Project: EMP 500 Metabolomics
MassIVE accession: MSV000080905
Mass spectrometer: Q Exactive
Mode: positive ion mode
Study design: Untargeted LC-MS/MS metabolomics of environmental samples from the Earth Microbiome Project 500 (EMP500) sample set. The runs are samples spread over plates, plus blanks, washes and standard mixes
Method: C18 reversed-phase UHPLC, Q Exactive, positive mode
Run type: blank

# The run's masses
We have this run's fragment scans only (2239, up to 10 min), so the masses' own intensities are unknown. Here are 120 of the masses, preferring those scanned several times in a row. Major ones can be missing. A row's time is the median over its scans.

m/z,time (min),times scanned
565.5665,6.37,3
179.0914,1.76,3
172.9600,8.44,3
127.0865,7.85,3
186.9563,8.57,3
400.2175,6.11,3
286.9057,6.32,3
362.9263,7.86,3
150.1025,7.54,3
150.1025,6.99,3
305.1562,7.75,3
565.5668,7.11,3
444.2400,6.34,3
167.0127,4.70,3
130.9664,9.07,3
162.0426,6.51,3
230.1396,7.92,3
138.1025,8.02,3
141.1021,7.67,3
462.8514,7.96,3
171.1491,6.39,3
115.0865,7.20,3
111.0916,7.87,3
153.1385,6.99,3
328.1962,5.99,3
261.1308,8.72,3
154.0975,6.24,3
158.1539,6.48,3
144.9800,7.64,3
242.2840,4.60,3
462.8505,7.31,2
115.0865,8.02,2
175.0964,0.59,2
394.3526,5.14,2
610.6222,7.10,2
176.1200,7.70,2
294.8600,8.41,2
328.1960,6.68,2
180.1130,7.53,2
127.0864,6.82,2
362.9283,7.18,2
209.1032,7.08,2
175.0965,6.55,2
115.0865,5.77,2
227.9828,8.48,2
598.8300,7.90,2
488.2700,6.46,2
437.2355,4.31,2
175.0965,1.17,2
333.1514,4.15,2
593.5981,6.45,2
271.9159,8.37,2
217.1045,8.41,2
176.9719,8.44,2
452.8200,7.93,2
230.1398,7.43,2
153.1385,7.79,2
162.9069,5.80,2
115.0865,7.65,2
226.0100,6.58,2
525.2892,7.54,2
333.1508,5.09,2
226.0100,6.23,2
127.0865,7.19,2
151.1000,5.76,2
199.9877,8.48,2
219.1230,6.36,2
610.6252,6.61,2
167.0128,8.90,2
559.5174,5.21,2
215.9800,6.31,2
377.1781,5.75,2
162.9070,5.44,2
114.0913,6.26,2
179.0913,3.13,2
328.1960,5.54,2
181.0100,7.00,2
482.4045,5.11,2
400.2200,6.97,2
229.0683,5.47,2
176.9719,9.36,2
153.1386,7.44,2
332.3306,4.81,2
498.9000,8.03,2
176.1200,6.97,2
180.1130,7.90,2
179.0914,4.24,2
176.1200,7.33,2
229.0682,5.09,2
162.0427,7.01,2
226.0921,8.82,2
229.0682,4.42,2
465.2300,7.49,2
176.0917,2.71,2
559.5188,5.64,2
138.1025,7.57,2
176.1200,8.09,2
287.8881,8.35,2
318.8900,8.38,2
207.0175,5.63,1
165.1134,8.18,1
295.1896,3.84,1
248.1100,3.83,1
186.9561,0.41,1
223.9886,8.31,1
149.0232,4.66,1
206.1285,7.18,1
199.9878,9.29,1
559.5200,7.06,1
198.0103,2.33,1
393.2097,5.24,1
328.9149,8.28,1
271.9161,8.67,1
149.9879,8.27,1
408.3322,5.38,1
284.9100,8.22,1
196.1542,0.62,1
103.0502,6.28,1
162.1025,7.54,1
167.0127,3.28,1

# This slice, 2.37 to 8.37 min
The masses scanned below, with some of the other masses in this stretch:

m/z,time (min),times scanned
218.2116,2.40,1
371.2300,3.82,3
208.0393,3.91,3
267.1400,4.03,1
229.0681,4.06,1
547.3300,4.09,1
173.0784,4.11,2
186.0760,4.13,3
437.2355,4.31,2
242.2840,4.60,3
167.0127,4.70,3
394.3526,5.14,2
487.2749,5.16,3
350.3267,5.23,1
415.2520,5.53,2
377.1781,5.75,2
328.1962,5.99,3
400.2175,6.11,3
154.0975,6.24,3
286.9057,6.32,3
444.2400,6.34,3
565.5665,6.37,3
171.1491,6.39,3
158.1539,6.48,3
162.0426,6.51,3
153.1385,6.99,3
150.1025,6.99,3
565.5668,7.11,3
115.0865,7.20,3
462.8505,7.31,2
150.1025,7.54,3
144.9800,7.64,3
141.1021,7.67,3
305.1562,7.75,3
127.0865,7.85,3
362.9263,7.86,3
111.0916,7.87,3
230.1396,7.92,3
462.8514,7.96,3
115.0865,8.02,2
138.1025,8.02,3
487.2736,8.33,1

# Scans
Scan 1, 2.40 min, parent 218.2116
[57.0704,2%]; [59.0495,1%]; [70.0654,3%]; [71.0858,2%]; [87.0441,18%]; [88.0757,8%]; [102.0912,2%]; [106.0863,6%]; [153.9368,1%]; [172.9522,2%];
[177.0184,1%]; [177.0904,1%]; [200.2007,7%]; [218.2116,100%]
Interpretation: The ion is C12H28NO2+.
Annotated peaks: 218.2116 = precursor | 200.2007 = C12H26NO+ (loss of H2O) | 87.0441 = C4H7O2+ | 71.0858 = C5H11+ | 57.0704 = C4H9+

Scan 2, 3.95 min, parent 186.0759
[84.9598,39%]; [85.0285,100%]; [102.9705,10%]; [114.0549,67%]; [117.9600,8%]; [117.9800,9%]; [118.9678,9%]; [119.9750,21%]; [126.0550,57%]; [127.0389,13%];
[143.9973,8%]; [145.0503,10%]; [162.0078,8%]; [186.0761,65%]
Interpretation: Tentative formulas, best first: C8H12NO4+ 0.82. Top candidate: [M+H]+ of C8H11NO4. If C8H12NO4+: peaks explained: 145.0503 C6H9O4+, 127.0389 C6H7O3+, 126.0550 C6H8NO2+, 114.0549 C5H8NO2+, 85.0285 C4H5O2+. Neutral losses: C2H4O2 to 126.0550.

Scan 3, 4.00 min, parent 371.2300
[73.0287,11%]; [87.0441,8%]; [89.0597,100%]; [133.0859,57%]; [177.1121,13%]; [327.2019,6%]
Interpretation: [M+H]+ of C16H34O9; probably Octaethylene glycol, OCCOCCOCCOCCOCCOCCOCCOCCO or a near isomer.
Annotated peaks: 327.2019 = C14H31O8+ (loss of C2H4O) | 177.1121 = C8H17O4+ | 89.0597 = C4H9O2+ | 87.0441 = C4H7O2+ | 73.0287 = C3H5O2+
Possible structures for C16H34O9 [M+H]+ (probability): Octaethylene glycol, OCCOCCOCCOCCOCCOCCOCCOCCO 0.46 | none of these 0.54

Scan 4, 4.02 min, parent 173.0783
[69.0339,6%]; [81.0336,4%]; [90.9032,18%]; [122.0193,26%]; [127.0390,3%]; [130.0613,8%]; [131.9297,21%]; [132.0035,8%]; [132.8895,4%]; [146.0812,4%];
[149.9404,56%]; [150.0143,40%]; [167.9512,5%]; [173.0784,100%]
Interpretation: Tentative composition C6H14NaO4+. This scan alone may not settle the call. Some main peaks are unassigned, so the spectrum may be mixed.

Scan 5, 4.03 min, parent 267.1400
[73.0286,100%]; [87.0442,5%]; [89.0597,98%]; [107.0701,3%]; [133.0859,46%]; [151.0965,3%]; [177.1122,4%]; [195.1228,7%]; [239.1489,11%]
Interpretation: Fragments with one fitting formula: 89.0597 C4H9O2+, 87.0442 C4H7O2+, 73.0286 C3H5O2+. Possible markers: 89.0597 (polyethylene glycol unit).

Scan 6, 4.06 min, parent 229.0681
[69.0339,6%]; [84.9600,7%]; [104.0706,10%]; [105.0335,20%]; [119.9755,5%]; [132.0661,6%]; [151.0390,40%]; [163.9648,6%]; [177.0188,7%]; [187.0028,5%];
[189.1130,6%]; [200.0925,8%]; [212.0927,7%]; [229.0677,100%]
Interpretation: No annotation.

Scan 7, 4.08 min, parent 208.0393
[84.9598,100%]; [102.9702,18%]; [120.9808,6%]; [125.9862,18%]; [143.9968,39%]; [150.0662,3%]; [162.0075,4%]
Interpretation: Probably not a sample metabolite as such: calcium adduct ion, CaC7H10N3O2+.

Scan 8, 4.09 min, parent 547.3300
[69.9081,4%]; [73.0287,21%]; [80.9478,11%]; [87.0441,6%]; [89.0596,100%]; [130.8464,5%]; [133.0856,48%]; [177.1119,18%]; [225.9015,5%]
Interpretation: Likely dodecaethylene glycol, OCCOCCOCCOCCOCCOCCOCCOCCOCCOCCOCCOCCO (C24H50O13, [M+H]+). Likely class: Organooxygen compounds.
Annotated peaks: 177.1119 = C8H17O4+ (*CCOCCOCCOCCO) | 89.0596 = C4H9O2+ (*CCOCCO) | 87.0441 = C4H7O2+ | 73.0287 = C3H5O2+
Possible structures for C24H50O13 [M+H]+ (probability): dodecaethylene glycol, OCCOCCOCCOCCOCCOCCOCCOCCOCCOCCOCCOCCO 0.82 | none of these 0.18

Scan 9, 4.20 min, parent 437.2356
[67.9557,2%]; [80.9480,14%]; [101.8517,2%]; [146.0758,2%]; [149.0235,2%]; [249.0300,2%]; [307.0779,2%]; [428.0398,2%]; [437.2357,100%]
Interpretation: Tentative composition C18H38NaO10+. This ion alone may not settle the call.

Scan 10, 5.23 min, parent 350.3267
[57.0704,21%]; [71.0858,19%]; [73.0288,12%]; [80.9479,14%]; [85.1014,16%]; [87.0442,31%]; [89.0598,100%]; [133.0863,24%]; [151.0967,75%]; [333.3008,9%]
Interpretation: Ion C19H44NO4+, likely [M+NH4]+ of C19H40O4; structure open. Likely class: Organooxygen compounds.
Annotated peaks: 333.3008 = C19H41O4+ (loss of NH3) | 151.0967 = C6H15O4+ | 87.0442 = C4H7O2+ | 85.1014 = C6H13+ | 73.0288 = C3H5O2+ | 71.0858 = C5H11+ | 57.0704 = C4H9+
Possible structures for C19H40O4 [M+NH4]+ (probability): 2-[2-(2-tridecoxyethoxy)ethoxy]ethanol, CCCCCCCCCCCCCOCCOCCOCCO 0.45 | 2-[2-[2-(11-methyldodecoxy)ethoxy]ethoxy]ethanol, CC(C)CCCCCCCCCCOCCOCCOCCO 0.04 | none of these 0.51

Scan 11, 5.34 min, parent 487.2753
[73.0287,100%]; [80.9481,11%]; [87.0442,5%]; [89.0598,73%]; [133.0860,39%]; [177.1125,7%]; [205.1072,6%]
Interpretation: The ion is C21H43O12+. This ion alone may not settle the call.
Annotated peaks: 205.1072 = C9H17O5+ | 177.1125 = C8H17O4+ | 89.0598 = C4H9O2+ | 87.0442 = C4H7O2+ | 73.0287 = C3H5O2+

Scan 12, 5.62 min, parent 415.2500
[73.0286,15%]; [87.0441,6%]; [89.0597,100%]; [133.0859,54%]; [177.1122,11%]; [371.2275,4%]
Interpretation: Tentative composition C18H39O10+. May be an in-source fragment.
Annotated peaks: 371.2275 = C16H35O9+ (loss of C2H4O) | 177.1122 = C8H17O4+ | 89.0597 = C4H9O2+ | 87.0441 = C4H7O2+ | 73.0286 = C3H5O2+

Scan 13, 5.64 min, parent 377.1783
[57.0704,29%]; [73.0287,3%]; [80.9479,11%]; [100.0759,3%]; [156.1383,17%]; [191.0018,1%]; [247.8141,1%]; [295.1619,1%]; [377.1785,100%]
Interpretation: Ion C15H30NaO9+, likely [M+Na]+ of C15H30O9; structure open. Likely class: Carboxylic acids and derivatives. This ion alone may not settle the call.
Annotated peaks: 377.1785 = precursor | 73.0287 = C3H5O2+ | 57.0704 = C4H9+

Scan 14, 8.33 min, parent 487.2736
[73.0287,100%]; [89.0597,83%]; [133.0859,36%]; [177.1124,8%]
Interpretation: The ion is C21H43O12+. This ion alone may not settle the call.
Annotated peaks: 177.1124 = C8H17O4+ | 89.0597 = C4H9O2+ | 73.0287 = C3H5O2+

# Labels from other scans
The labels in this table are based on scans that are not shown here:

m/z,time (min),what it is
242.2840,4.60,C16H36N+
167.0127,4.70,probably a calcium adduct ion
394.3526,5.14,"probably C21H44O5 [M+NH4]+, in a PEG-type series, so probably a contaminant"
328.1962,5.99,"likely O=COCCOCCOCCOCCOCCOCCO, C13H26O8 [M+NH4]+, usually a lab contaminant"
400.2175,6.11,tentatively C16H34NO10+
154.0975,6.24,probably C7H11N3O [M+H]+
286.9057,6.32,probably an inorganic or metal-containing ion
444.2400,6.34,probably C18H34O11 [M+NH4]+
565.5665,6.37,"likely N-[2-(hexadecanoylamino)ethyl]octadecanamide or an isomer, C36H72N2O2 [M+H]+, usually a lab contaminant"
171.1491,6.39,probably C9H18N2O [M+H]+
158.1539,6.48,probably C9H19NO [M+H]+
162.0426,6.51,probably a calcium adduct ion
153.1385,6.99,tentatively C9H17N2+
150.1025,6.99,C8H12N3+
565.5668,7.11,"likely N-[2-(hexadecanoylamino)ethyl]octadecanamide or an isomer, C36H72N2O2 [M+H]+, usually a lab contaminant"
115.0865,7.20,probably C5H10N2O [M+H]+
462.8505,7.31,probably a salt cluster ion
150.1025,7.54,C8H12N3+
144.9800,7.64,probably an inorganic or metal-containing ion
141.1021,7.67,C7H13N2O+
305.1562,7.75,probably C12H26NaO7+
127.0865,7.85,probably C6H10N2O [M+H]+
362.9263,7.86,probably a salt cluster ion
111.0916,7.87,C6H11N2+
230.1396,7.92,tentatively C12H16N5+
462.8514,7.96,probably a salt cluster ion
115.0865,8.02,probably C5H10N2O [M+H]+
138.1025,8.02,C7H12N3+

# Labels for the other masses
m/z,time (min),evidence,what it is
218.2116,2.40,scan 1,C12H28NO2+
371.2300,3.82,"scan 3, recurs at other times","likely Octaethylene glycol or an isomer, C16H34O9 [M+H]+, usually a lab contaminant (perhaps background, or a peak's tail)"
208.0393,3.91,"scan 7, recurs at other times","probably a calcium adduct ion (perhaps background, or a peak's tail)"
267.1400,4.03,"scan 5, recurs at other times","not assigned (perhaps background, or a peak's tail)"
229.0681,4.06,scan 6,not assigned
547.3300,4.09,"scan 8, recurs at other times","likely dodecaethylene glycol, C24H50O13 [M+H]+, usually a lab contaminant (perhaps background, or a peak's tail)"
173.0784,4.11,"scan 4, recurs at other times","tentatively C6H14NaO4+ (the spectrum may be mixed) (perhaps background, or a peak's tail)"
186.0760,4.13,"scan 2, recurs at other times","not assigned (perhaps background, or a peak's tail)"
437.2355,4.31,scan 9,tentatively C18H38NaO10+
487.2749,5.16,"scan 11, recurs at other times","probably C21H43O12+ (perhaps background, or a peak's tail)"
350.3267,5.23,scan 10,"probably C19H40O4 [M+NH4]+, in a PEG-type series, so probably a contaminant"
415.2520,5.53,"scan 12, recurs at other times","tentatively C18H39O10+ (perhaps background, or a peak's tail)"
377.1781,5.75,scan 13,probably C15H30O9 [M+Na]+
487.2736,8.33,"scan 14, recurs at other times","probably C21H43O12+ (perhaps background, or a peak's tail)"